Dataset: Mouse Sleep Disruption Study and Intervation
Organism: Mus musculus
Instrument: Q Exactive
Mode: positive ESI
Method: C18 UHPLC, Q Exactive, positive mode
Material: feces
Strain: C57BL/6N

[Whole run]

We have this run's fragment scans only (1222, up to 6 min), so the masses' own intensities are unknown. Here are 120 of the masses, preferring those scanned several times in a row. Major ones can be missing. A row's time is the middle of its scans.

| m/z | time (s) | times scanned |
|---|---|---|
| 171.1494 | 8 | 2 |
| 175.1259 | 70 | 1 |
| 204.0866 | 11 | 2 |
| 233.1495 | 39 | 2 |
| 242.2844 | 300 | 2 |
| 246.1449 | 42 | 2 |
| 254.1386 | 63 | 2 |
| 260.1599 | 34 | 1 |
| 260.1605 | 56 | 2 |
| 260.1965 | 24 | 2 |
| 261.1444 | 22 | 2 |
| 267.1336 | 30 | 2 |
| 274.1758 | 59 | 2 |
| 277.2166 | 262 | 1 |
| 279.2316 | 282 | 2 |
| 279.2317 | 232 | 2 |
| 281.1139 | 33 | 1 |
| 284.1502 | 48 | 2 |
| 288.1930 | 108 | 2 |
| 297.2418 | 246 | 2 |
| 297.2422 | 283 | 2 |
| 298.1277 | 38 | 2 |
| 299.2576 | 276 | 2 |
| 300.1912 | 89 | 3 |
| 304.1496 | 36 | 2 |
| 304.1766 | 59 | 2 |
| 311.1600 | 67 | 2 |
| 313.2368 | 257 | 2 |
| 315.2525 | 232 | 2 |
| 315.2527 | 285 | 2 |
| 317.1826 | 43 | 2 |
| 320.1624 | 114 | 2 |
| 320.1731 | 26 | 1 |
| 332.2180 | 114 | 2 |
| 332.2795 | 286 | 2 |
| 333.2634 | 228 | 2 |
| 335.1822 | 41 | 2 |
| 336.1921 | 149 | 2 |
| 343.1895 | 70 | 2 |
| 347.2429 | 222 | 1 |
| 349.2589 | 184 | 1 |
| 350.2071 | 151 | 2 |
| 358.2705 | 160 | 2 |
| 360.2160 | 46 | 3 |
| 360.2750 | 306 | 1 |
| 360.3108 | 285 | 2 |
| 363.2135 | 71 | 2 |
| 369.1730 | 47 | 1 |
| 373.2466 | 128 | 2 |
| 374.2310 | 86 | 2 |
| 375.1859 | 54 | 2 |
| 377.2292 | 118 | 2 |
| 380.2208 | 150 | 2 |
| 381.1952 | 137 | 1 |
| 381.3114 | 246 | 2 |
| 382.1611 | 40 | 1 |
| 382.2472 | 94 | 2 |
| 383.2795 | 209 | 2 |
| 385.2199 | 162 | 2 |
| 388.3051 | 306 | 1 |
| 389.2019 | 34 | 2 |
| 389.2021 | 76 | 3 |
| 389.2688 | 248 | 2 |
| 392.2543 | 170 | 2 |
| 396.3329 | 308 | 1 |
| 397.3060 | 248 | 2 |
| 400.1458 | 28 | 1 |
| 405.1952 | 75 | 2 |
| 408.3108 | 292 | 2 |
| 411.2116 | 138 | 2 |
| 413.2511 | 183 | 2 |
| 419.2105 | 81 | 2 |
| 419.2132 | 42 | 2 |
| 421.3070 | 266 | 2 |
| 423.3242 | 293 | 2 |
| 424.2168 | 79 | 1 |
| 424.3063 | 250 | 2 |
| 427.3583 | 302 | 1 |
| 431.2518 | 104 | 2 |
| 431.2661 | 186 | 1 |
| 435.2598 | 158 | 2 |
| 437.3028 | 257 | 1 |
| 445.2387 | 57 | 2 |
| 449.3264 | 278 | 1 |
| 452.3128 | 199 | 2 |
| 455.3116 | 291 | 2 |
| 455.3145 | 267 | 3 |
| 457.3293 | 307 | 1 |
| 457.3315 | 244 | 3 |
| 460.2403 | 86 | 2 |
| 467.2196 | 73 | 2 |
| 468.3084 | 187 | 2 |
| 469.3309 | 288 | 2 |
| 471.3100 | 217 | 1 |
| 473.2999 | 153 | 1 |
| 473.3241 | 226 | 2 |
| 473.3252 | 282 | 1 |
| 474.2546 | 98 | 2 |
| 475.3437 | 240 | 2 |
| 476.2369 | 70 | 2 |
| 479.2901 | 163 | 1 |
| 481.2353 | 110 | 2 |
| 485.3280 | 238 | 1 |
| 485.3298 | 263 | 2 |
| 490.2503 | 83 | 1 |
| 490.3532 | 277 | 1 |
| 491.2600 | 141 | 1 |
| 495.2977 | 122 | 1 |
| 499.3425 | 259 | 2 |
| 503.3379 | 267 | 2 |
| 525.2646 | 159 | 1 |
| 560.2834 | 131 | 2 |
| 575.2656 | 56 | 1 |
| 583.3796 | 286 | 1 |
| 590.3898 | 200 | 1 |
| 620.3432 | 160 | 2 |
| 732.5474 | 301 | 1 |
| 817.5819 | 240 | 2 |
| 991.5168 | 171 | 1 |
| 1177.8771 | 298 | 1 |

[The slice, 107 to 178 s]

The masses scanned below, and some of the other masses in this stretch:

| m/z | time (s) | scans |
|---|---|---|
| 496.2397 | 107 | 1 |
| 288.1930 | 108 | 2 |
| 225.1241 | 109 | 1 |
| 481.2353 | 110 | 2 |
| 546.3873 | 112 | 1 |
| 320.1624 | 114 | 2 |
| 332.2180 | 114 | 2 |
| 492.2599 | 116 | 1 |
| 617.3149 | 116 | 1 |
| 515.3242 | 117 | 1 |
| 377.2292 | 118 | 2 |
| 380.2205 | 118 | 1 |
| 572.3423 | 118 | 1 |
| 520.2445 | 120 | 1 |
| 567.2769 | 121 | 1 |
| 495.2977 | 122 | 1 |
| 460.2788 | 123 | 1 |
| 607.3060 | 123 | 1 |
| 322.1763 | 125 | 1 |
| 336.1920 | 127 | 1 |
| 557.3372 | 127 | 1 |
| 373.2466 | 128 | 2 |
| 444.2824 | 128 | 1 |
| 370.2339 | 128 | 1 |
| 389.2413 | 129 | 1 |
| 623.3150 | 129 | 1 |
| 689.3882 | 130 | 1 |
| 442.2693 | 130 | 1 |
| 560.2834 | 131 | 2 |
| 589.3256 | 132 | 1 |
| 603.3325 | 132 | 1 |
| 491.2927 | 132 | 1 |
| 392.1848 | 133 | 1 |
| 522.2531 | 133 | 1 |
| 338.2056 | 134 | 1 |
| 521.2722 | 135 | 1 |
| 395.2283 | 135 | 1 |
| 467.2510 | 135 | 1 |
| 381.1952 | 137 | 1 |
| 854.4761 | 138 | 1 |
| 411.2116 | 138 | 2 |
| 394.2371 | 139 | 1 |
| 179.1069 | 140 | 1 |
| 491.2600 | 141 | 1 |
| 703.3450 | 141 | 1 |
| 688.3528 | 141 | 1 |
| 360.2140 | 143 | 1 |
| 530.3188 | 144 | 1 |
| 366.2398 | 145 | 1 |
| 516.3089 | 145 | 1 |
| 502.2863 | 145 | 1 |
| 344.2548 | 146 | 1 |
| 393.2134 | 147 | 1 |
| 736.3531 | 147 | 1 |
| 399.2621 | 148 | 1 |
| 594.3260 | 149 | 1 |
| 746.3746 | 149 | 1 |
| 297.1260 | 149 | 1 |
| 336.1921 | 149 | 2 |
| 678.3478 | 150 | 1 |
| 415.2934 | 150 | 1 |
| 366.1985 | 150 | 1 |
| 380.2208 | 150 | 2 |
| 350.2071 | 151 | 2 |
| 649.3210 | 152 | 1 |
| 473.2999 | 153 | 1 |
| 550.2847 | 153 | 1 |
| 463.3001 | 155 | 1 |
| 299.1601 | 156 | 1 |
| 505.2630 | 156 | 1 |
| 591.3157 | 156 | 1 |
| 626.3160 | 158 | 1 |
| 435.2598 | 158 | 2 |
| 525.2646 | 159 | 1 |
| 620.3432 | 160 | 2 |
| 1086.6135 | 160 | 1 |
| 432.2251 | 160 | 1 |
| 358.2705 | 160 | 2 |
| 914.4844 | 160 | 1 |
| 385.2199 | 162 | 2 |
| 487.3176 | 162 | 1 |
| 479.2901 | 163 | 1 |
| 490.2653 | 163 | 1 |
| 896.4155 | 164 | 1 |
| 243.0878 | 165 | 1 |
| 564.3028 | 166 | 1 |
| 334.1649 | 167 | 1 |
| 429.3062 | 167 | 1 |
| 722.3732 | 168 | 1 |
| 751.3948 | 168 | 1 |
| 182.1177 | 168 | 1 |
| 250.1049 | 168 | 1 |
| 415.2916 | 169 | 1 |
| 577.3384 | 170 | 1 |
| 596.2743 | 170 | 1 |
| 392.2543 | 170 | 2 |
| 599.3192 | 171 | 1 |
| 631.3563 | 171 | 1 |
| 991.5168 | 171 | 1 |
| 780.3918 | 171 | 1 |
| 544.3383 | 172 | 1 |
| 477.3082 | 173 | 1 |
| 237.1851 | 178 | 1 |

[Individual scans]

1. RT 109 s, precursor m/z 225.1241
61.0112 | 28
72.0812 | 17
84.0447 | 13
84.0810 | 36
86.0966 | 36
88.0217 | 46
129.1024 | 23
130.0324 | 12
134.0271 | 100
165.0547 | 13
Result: The ion is C11H17N2O3+. A better scan would help confirm this.

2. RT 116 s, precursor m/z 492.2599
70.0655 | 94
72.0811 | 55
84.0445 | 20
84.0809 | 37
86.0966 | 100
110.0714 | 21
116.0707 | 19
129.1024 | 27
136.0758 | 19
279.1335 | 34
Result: By mass alone: 116.0707 C5H10NO2+, 86.0966 C5H12N+, 84.0809 C5H10N+, 84.0445 C4H6NO+, 72.0811 C4H10N+, 70.0655 C4H8N+. No confident formula. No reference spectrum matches.

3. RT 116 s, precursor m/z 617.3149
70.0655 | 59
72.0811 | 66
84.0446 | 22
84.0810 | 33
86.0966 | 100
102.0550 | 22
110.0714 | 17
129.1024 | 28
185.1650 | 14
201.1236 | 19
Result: Tentative composition C26H45N6O11+. Another ion of the same compound would help confirm this.
Assigned peaks:
70.0655 = C4H8N+
72.0811 = C4H10N+
84.0446 = C4H6NO+
84.0810 = C5H10N+
86.0966 = C5H12N+
102.0550 = C4H8NO2+
110.0714 = C5H8N3+
185.1650 = C10H21N2O+
201.1236 = C9H17N2O3+

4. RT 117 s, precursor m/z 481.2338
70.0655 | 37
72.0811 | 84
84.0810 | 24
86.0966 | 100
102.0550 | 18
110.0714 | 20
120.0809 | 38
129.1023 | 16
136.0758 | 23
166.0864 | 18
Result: By mass alone: 102.0550 C4H8NO2+, 86.0966 C5H12N+, 84.0810 C5H10N+, 72.0811 C4H10N+, 70.0655 C4H8N+. Tentative formulas, best first: C27H33N2O6+, score 0.26. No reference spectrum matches.

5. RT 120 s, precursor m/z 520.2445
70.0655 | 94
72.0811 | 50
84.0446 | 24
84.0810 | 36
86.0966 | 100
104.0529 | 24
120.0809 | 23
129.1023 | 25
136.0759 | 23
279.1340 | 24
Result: By mass alone: 86.0966 C5H12N+, 84.0810 C5H10N+, 84.0446 C4H6NO+, 72.0811 C4H10N+, 70.0655 C4H8N+. No confident formula. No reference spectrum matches.

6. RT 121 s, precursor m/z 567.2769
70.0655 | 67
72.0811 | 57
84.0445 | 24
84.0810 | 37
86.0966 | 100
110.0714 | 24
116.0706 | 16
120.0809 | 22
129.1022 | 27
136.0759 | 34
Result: By mass alone: 116.0706 C5H10NO2+, 86.0966 C5H12N+, 84.0810 C5H10N+, 84.0445 C4H6NO+, 72.0811 C4H10N+, 70.0655 C4H8N+. No confident formula. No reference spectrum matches.

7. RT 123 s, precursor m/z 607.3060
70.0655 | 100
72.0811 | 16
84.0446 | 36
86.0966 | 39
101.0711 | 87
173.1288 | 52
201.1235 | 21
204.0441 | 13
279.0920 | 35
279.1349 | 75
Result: Likely formula C28H42N6O9 ([M+H]+, ion C28H43N6O9+). Class: Polypeptides.
Assigned peaks:
70.0655 = C4H8N+
72.0811 = C4H10N+
84.0446 = C4H6NO+
86.0966 = C5H12N+
101.0711 = C4H9N2O+
173.1288 = C8H17N2O2+
201.1235 = C9H17N2O3+
279.0920 = C20H11N2+

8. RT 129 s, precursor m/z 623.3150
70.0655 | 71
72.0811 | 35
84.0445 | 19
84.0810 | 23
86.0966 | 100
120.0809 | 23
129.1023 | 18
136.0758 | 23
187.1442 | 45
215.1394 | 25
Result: By mass alone: 86.0966 C5H12N+, 84.0810 C5H10N+, 84.0445 C4H6NO+, 72.0811 C4H10N+, 70.0655 C4H8N+. No confident formula. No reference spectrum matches.

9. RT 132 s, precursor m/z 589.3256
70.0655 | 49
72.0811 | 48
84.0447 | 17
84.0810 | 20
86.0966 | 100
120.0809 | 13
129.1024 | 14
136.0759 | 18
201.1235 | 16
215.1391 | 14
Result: By mass alone: 86.0966 C5H12N+, 84.0810 C5H10N+, 84.0447 C4H6NO+, 72.0811 C4H10N+, 70.0655 C4H8N+. No confident formula. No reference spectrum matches.

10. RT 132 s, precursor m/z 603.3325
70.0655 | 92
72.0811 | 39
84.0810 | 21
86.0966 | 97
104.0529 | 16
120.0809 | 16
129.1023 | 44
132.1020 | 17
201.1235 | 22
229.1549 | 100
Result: Tentative composition C26H47N6O10+. Another ion of the same compound would help confirm this.
Assigned peaks:
70.0655 = C4H8N+
72.0811 = C4H10N+
84.0810 = C5H10N+
86.0966 = C5H12N+
132.1020 = C6H14NO2+
201.1235 = C9H17N2O3+
229.1549 = C11H21N2O3+

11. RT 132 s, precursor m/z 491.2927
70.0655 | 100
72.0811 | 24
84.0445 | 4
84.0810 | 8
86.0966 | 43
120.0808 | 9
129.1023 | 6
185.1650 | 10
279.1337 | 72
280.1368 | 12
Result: By mass alone: 86.0966 C5H12N+, 84.0810 C5H10N+, 72.0811 C4H10N+, 70.0655 C4H8N+. Tentative formulas, best first: C27H43N2O4S+, score 0.16. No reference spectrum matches.

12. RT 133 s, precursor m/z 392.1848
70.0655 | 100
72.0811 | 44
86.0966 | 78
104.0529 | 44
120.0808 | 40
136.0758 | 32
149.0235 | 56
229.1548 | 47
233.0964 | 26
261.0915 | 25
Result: Likely formula C16H29N3O6S ([M+H]+, ion C16H30N3O6S+).
Assigned peaks:
70.0655 = C4H8N+
72.0811 = C4H10N+
86.0966 = C5H12N+
104.0529 = C4H10NS+
136.0758 = C8H10NO+
149.0235 = C8H5O3+
229.1548 = C11H21N2O3+ (C5H9NO3S lost)
233.0964 = C9H17N2O3S+ (C7H13NO3 lost)
261.0915 = C10H17N2O4S+ (C6H13NO2 lost)

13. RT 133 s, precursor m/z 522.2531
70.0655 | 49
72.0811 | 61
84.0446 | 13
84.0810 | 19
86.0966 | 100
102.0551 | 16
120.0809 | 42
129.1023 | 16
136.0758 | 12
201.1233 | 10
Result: By mass alone: 102.0551 C4H8NO2+, 86.0966 C5H12N+, 84.0810 C5H10N+, 84.0446 C4H6NO+, 72.0811 C4H10N+, 70.0655 C4H8N+. No confident formula. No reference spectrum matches.

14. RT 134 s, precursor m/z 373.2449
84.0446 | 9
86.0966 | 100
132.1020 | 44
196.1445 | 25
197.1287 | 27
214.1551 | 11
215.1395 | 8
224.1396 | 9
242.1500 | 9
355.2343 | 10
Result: [M+H]+ of C17H32N4O5; a weak lead is Gln-Leu-Ile, CCC(C)C(NC(=O)C(CC(C)C)NC(=O)C(N)CCC(N)=O)C(=O)O or something close to it. Class: Carboxylic acids and derivatives.
Assigned peaks:
84.0446 = C4H6NO+
86.0966 = C5H12N+
132.1020 = C6H14NO2+
196.1445 = C10H18N3O+ (C7H15NO4 lost)
197.1287 = C10H17N2O2+ (C7H16N2O3 lost)
214.1551 = C10H20N3O2+ (C7H13NO3 lost)
215.1395 = C10H19N2O3+ (C7H14N2O2 lost)
224.1396 = C11H18N3O2+ (C6H15NO3 lost)
242.1500 = C11H20N3O3+ (C6H13NO2 lost)
355.2343 = C17H31N4O4+ (H2O lost)

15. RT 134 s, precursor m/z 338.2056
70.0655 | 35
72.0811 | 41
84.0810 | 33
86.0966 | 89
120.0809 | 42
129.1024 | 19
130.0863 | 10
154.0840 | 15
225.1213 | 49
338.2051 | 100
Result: Likely formula C15H29N3O4 ([M+Na]+, ion C15H29N3NaO4+).
Assigned peaks:
70.0655 = C4H8N+
72.0811 = C4H10N+
84.0810 = C5H10N+
86.0966 = C5H12N+
154.0840 = C6H13NNaO2+ (C9H16N2O2 lost)
225.1213 = C9H18N2NaO3+ (C6H11NO lost)
338.2051 = C15H29N3NaO4+ precursor

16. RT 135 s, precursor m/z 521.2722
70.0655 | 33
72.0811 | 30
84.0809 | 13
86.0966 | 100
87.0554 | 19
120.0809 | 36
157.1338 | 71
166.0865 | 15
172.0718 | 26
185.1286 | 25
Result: Likely formula C24H36N6O7 ([M+H]+, ion C24H37N6O7+). Class: Polypeptides. A better scan would help confirm this.
Chance of each structure for C24H36N6O7 [M+H]+:
CCC(C)C(NC(=O)CNC(=O)C(Cc1ccccc1)NC(=O)C(C)N)C(=O)NC(CC(N)=O)C(=O)O, p=0.40
none of these, p=0.60
Assigned peaks:
70.0655 = C4H8N+
72.0811 = C4H10N+
84.0809 = C5H10N+
86.0966 = C5H12N+
87.0554 = C3H7N2O+
157.1338 = C8H17N2O+
166.0865 = C9H12NO2+
172.0718 = C6H10N3O3+
185.1286 = C9H17N2O2+

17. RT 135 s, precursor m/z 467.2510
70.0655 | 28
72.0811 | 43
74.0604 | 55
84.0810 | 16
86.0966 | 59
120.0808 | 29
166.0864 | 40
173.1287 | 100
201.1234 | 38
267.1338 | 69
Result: Likely formula C22H34N4O7 ([M+H]+, ion C22H35N4O7+). Class: Polypeptides.
Assigned peaks:
70.0655 = C4H8N+
72.0811 = C4H10N+
74.0604 = C3H8NO+
84.0810 = C5H10N+
86.0966 = C5H12N+
166.0864 = C9H12NO2+
173.1287 = C8H17N2O2+
201.1234 = C9H17N2O3+
267.1338 = C13H19N2O4+

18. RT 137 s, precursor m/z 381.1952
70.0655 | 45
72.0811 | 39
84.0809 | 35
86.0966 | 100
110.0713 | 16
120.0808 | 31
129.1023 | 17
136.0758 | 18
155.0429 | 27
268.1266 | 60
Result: By mass alone: 86.0966 C5H12N+, 84.0809 C5H10N+, 72.0811 C4H10N+, 70.0655 C4H8N+. No confident formula. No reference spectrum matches.

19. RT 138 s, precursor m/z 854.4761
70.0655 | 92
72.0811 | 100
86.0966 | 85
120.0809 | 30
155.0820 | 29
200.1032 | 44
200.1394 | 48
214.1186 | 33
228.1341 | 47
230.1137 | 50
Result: Tentative composition C42H64N9O10+. Another ion of the same compound would help confirm this.
Assigned peaks:
70.0655 = C4H8N+
72.0811 = C4H10N+
86.0966 = C5H12N+
155.0820 = C7H11N2O2+
200.1032 = C8H14N3O3+
200.1394 = C9H18N3O2+
214.1186 = C9H16N3O3+
228.1341 = C10H18N3O3+
230.1137 = C9H16N3O4+

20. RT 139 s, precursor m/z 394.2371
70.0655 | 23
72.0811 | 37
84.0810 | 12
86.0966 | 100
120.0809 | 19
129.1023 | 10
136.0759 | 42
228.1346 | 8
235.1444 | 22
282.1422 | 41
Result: The ion is C17H36N3O5S+. Another ion of the same compound would help confirm this.
Assigned peaks:
70.0655 = C4H8N+
72.0811 = C4H10N+
84.0810 = C5H10N+
86.0966 = C5H12N+
136.0759 = C8H10NO+
228.1346 = C10H18N3O3+

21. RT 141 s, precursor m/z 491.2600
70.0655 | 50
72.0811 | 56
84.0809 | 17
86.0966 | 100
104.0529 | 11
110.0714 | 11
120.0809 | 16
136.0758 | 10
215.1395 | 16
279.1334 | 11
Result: The ion is C23H35N6O6+. Another ion of the same compound would help confirm this.
Assigned peaks:
70.0655 = C4H8N+
72.0811 = C4H10N+
84.0809 = C5H10N+
86.0966 = C5H12N+
110.0714 = C5H8N3+
136.0758 = C8H10NO+
215.1395 = C10H19N2O3+
279.1334 = C14H19N2O4+

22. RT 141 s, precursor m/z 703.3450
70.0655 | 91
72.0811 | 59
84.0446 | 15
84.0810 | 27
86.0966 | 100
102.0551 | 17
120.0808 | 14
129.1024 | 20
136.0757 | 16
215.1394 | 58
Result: Tentative formulas, best first: C40H46F3N4O4+, score 0.84. Top candidate: [M+H]+ of C40H45F3N4O4. Under C40H46F3N4O4+: peaks explained: 215.1394 C10H19N2O3+, 136.0757 C8H10NO+, 102.0551 C4H8NO2+, 86.0966 C5H12N+, 84.0810 C5H10N+, 84.0446 C4H6NO+, 72.0811 C4H10N+, 70.0655 C4H8N+. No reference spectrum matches.

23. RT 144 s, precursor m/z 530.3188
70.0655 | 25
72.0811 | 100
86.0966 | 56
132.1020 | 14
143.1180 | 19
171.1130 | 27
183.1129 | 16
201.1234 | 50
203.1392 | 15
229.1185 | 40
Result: Likely formula C24H43N5O8 ([M+H]+, ion C24H44N5O8+). Class: Carboxylic acids and derivatives.
Assigned peaks:
70.0655 = C4H8N+
72.0811 = C4H10N+
86.0966 = C5H12N+
132.1020 = C6H14NO2+
143.1180 = C7H15N2O+
171.1130 = C8H15N2O2+
183.1129 = C9H15N2O2+
201.1234 = C9H17N2O3+
203.1392 = C9H19N2O3+
229.1185 = C10H17N2O4+

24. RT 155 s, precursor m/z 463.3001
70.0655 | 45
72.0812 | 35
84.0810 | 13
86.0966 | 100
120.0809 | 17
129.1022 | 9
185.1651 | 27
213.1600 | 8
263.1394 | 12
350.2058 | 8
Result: By mass alone: 86.0966 C5H12N+, 84.0810 C5H10N+, 72.0812 C4H10N+, 70.0655 C4H8N+. Tentative formulas, best first: C26H43N2O3S+, score 0.10. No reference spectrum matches.

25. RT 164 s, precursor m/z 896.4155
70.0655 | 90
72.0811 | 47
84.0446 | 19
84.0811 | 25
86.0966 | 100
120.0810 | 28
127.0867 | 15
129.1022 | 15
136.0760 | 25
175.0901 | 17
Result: By mass alone: 136.0760 C8H10NO+, 86.0966 C5H12N+, 84.0811 C5H10N+, 84.0446 C4H6NO+, 72.0811 C4H10N+, 70.0655 C4H8N+. No confident formula. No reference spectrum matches.

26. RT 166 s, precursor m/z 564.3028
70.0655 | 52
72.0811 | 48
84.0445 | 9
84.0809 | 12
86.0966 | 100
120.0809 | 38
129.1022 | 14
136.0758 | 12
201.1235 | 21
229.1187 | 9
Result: The ion is C27H42N5O8+.
Assigned peaks:
70.0655 = C4H8N+
72.0811 = C4H10N+
84.0445 = C4H6NO+
84.0809 = C5H10N+
86.0966 = C5H12N+
136.0758 = C8H10NO+
201.1235 = C9H17N2O3+
229.1187 = C10H17N2O4+

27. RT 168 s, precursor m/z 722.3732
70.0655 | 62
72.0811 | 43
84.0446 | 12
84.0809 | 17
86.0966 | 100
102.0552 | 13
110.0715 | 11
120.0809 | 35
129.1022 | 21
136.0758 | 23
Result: Tentative composition C33H52N7O11+. Another ion of the same compound would help confirm this.
Assigned peaks:
70.0655 = C4H8N+
72.0811 = C4H10N+
84.0446 = C4H6NO+
84.0809 = C5H10N+
86.0966 = C5H12N+
102.0552 = C4H8NO2+
110.0715 = C5H8N3+
136.0758 = C8H10NO+

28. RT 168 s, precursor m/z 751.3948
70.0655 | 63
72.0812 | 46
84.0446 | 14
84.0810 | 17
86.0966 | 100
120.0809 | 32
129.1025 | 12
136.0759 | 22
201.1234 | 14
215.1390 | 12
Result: By mass alone: 136.0759 C8H10NO+, 86.0966 C5H12N+, 84.0810 C5H10N+, 84.0446 C4H6NO+, 72.0812 C4H10N+, 70.0655 C4H8N+. No confident formula. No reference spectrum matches.

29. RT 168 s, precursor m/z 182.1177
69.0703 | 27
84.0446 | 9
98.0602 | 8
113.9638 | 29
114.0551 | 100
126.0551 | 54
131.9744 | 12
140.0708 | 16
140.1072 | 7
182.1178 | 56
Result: Likely formula C10H15NO2 ([M+H]+, ion C10H16NO2+).
Assigned peaks:
69.0703 = C5H9+ (C5H7NO2 lost)
84.0446 = C4H6NO+ (C6H10O lost)
98.0602 = C5H8NO+ (C5H8O lost)
114.0551 = C5H8NO2+ (C5H8 lost)
126.0551 = C6H8NO2+ (C4H8 lost)
140.0708 = C7H10NO2+ (C3H6 lost)
140.1072 = C8H14NO+ (C2H2O lost)
182.1178 = C10H16NO2+ precursor

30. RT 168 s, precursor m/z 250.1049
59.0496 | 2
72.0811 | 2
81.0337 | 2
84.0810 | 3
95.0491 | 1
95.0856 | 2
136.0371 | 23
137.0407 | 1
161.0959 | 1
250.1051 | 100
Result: Likely formula C11H17NO4 ([M+Na]+, ion C11H17NNaO4+).
Assigned peaks:
59.0496 = C3H7O+ (C8H10NNaO3 lost)
72.0811 = C4H10N+ (C7H7NaO4 lost)
81.0337 = C5H5O+ (C6H12NNaO3 lost)
84.0810 = C5H10N+ (C6H7NaO4 lost)
95.0491 = C6H7O+ (C5H10NNaO3 lost)
95.0856 = C7H11+ (C4H6NNaO4 lost)
136.0371 = C5H7NNaO2+ (C6H10O2 lost)
161.0959 = C11H13O+
250.1051 = C11H17NNaO4+ precursor

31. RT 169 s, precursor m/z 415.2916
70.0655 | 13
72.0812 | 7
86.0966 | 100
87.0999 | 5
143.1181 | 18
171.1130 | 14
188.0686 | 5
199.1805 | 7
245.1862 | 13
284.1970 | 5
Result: [M+H]+ of C20H38N4O5; a weak lead is CC(C)CC(NC(=O)C(CC(C)C)NC(=O)C(NC(=O)C(C)N)C(C)C)C(=O)O or something close to it.
Assigned peaks:
70.0655 = C4H8N+
72.0812 = C4H10N+
86.0966 = C5H12N+
143.1181 = C7H15N2O+
171.1130 = C8H15N2O2+
199.1805 = C11H23N2O+
245.1862 = C12H25N2O3+ (C8H14N2O2 lost)
284.1970 = C14H26N3O3+ (C6H13NO2 lost)

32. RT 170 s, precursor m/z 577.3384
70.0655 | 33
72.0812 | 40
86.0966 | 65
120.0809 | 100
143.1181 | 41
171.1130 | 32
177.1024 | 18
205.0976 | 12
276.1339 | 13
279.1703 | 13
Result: Likely formula C28H44N6O7 ([M+H]+, ion C28H45N6O7+).
Assigned peaks:
70.0655 = C4H8N+
72.0812 = C4H10N+
86.0966 = C5H12N+
143.1181 = C7H15N2O+
171.1130 = C8H15N2O2+
177.1024 = C10H13N2O+
205.0976 = C11H13N2O2+
276.1339 = C14H18N3O3+
279.1703 = C15H23N2O3+

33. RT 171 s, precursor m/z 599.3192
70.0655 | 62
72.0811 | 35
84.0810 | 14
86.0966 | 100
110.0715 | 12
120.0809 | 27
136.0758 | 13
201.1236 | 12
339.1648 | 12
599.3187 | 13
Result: Elutes with scan 32, and together they fit one molecule, C28H44N6O7, as [M+H]+ there and [M+Na]+ here. The ion is then C28H44N6NaO7+.
Assigned peaks:
70.0655 = C4H8N+
72.0811 = C4H10N+
84.0810 = C5H10N+
86.0966 = C5H12N+
110.0715 = C5H8N3+
136.0758 = C8H10NO+
201.1236 = C9H17N2O3+
599.3187 = C28H44N6NaO7+ precursor

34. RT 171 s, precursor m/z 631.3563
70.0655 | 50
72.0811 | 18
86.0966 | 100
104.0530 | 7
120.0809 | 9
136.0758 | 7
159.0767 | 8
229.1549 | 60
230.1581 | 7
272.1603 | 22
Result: By mass alone: 159.0767 C6H11N2O3+, 86.0966 C5H12N+, 72.0811 C4H10N+, 70.0655 C4H8N+. No confident formula. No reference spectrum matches.

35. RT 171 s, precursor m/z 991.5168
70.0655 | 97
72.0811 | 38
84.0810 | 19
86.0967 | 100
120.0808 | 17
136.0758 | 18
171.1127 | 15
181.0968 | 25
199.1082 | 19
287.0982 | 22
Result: By mass alone: 86.0967 C5H12N+, 84.0810 C5H10N+, 72.0811 C4H10N+, 70.0655 C4H8N+. No confident formula. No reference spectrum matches.

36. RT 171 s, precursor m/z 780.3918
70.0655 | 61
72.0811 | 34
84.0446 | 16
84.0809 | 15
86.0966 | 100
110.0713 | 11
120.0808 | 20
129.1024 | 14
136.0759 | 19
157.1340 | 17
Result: By mass alone: 157.1340 C8H17N2O+, 136.0759 C8H10NO+, 110.0713 C5H8N3+, 86.0966 C5H12N+, 84.0809 C5H10N+, 84.0446 C4H6NO+, 72.0811 C4H10N+, 70.0655 C4H8N+. No confident formula. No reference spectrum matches.

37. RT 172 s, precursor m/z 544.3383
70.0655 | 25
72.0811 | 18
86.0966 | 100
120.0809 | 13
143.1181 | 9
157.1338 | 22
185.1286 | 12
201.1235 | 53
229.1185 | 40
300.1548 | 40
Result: Tentative composition C25H46N5O8+.
Assigned peaks:
70.0655 = C4H8N+
72.0811 = C4H10N+
86.0966 = C5H12N+
143.1181 = C7H15N2O+
157.1338 = C8H17N2O+
185.1286 = C9H17N2O2+
201.1235 = C9H17N2O3+
229.1185 = C10H17N2O4+
300.1548 = C13H22N3O5+

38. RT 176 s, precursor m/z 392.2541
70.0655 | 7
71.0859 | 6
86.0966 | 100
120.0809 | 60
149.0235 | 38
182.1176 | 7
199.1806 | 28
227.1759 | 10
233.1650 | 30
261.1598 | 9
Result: Likely formula C21H33N3O4 ([M+H]+, ion C21H34N3O4+).
Chance of each structure for C21H33N3O4 [M+H]+:
Ile-Phe-Ile, CCC(C)C(N)C(=O)NC(Cc1ccccc1)C(=O)NC(C(=O)O)C(C)CC, p=0.09
Leu-Phe-Ile, CCC(C)C(NC(=O)C(Cc1ccccc1)NC(=O)C(N)CC(C)C)C(=O)O, p=0.07
Leu-Phe-Leu, CC(C)CC(N)C(=O)NC(Cc1ccccc1)C(=O)NC(CC(C)C)C(=O)O, p=0.05
Ile-Phe-Leu, CCC(C)C(N)C(=O)NC(Cc1ccccc1)C(=O)NC(CC(C)C)C(=O)O, p=0.03
none of these, p=0.76
Assigned peaks:
70.0655 = C4H8N+
71.0859 = C5H11+
86.0966 = C5H12N+
149.0235 = C8H5O3+
182.1176 = C10H16NO2+
199.1806 = C11H23N2O+ (C10H11NO3 lost)
227.1759 = C12H23N2O2+ (C9H11NO2 lost)
233.1650 = C14H21N2O+ (C7H13NO3 lost)
261.1598 = C15H21N2O2+ (C6H13NO2 lost)

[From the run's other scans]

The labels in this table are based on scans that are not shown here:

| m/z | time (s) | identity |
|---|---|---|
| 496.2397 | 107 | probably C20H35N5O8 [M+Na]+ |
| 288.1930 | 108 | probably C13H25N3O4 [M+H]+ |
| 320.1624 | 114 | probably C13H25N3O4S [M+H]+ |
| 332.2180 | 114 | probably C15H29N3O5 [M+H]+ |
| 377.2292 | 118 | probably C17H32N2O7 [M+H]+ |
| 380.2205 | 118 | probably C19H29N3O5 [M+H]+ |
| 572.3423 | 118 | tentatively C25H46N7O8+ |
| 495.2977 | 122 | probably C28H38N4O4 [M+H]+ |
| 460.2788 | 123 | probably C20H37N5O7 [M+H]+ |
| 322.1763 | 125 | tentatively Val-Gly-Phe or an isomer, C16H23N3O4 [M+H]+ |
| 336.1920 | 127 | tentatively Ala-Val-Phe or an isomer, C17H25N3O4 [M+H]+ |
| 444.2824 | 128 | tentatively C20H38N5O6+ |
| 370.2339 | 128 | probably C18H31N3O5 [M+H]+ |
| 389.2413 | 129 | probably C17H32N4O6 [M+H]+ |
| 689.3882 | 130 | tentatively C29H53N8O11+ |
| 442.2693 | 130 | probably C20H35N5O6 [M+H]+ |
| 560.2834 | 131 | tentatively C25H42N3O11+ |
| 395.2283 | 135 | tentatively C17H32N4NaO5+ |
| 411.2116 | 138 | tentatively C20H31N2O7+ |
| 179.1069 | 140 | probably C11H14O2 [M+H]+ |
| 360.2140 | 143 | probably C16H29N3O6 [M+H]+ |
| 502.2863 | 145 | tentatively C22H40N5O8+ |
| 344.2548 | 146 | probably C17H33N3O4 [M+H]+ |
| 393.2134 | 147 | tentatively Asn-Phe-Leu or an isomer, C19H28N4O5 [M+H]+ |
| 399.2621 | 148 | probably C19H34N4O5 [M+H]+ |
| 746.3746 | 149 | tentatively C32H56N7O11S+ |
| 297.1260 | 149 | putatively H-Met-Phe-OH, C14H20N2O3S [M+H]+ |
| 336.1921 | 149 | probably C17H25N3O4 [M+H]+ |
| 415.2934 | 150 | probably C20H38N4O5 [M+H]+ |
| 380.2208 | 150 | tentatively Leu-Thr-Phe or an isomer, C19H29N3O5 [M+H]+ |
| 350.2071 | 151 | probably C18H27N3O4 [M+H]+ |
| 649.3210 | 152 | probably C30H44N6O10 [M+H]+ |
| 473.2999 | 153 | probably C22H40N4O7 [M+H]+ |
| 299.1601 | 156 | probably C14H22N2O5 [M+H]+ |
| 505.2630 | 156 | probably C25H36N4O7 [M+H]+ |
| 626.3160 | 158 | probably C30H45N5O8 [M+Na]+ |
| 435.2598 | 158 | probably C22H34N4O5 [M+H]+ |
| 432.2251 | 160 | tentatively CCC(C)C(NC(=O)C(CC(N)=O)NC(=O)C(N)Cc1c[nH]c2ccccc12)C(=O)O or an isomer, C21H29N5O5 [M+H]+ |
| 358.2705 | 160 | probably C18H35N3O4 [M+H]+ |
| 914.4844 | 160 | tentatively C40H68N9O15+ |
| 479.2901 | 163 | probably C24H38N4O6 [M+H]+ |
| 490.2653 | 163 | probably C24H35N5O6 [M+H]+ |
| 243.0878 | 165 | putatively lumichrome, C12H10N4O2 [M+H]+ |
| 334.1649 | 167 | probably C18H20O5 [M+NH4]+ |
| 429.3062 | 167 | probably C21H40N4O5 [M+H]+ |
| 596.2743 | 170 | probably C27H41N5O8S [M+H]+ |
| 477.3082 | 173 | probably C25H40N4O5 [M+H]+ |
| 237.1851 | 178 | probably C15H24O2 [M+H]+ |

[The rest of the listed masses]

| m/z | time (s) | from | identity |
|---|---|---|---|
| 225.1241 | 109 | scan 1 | probably C11H17N2O3+ |
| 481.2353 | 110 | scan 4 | not assigned |
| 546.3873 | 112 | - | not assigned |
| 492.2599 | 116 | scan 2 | not assigned |
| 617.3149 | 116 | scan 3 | tentatively C26H45N6O11+ |
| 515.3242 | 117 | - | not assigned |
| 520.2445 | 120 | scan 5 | not assigned |
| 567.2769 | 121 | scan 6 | not assigned |
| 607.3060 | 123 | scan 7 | probably C28H42N6O9 [M+H]+ |
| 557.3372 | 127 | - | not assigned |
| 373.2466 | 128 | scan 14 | tentatively Gln-Leu-Ile or an isomer, C17H32N4O5 [M+H]+ |
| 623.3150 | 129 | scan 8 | not assigned |
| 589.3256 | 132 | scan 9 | not assigned |
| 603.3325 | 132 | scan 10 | tentatively C26H47N6O10+ |
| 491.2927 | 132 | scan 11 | not assigned |
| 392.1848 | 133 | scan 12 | probably C16H29N3O6S [M+H]+ |
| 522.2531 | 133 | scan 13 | not assigned |
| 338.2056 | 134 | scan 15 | probably C15H29N3O4 [M+Na]+ |
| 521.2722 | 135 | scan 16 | probably C24H36N6O7 [M+H]+ |
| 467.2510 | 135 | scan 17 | probably C22H34N4O7 [M+H]+ |
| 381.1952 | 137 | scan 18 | not assigned |
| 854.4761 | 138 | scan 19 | tentatively C42H64N9O10+ |
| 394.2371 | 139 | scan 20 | probably C17H36N3O5S+ |
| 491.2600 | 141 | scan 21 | probably C23H35N6O6+ |
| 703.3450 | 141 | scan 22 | not assigned |
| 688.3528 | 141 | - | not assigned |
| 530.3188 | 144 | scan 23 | probably C24H43N5O8 [M+H]+ |
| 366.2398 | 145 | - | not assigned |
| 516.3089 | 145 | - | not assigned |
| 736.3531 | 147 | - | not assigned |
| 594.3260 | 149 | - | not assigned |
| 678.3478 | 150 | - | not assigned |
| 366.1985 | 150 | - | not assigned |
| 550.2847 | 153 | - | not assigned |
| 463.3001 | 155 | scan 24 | not assigned |
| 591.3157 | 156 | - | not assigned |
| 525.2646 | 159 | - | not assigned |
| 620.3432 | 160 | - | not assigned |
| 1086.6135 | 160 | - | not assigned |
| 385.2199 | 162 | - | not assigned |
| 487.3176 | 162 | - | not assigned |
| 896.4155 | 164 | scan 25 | not assigned |
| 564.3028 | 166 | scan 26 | C27H42N5O8+ |
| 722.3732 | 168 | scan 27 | tentatively C33H52N7O11+ |
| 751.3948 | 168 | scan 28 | not assigned |
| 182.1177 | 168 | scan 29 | probably C10H15NO2 [M+H]+ |
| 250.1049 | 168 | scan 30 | probably C11H17NO4 [M+Na]+ |
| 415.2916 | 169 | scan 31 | tentatively CC(C)CC(NC(=O)C(CC(C)C)NC(=O)C(NC(=O)C(C)N)C(C)C)C(=O)O or an isomer, C20H38N4O5 [M+H]+ |
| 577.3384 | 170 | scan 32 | probably C28H44N6O7 [M+H]+ |
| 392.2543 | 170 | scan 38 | probably C21H33N3O4 [M+H]+ |
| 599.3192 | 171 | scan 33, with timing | probably [M+Na]+ of the molecule that gives 577.3384 (C28H44N6O7) |
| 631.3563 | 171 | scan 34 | not assigned |
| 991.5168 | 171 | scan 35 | not assigned |
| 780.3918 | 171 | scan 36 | not assigned |
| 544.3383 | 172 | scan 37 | tentatively C25H46N5O8+ |

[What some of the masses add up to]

- At 170 s, 2 masses probably come from one molecule, C28H44N6O7: 577.3384 [M+H]+ and 599.3192 [M+Na]+.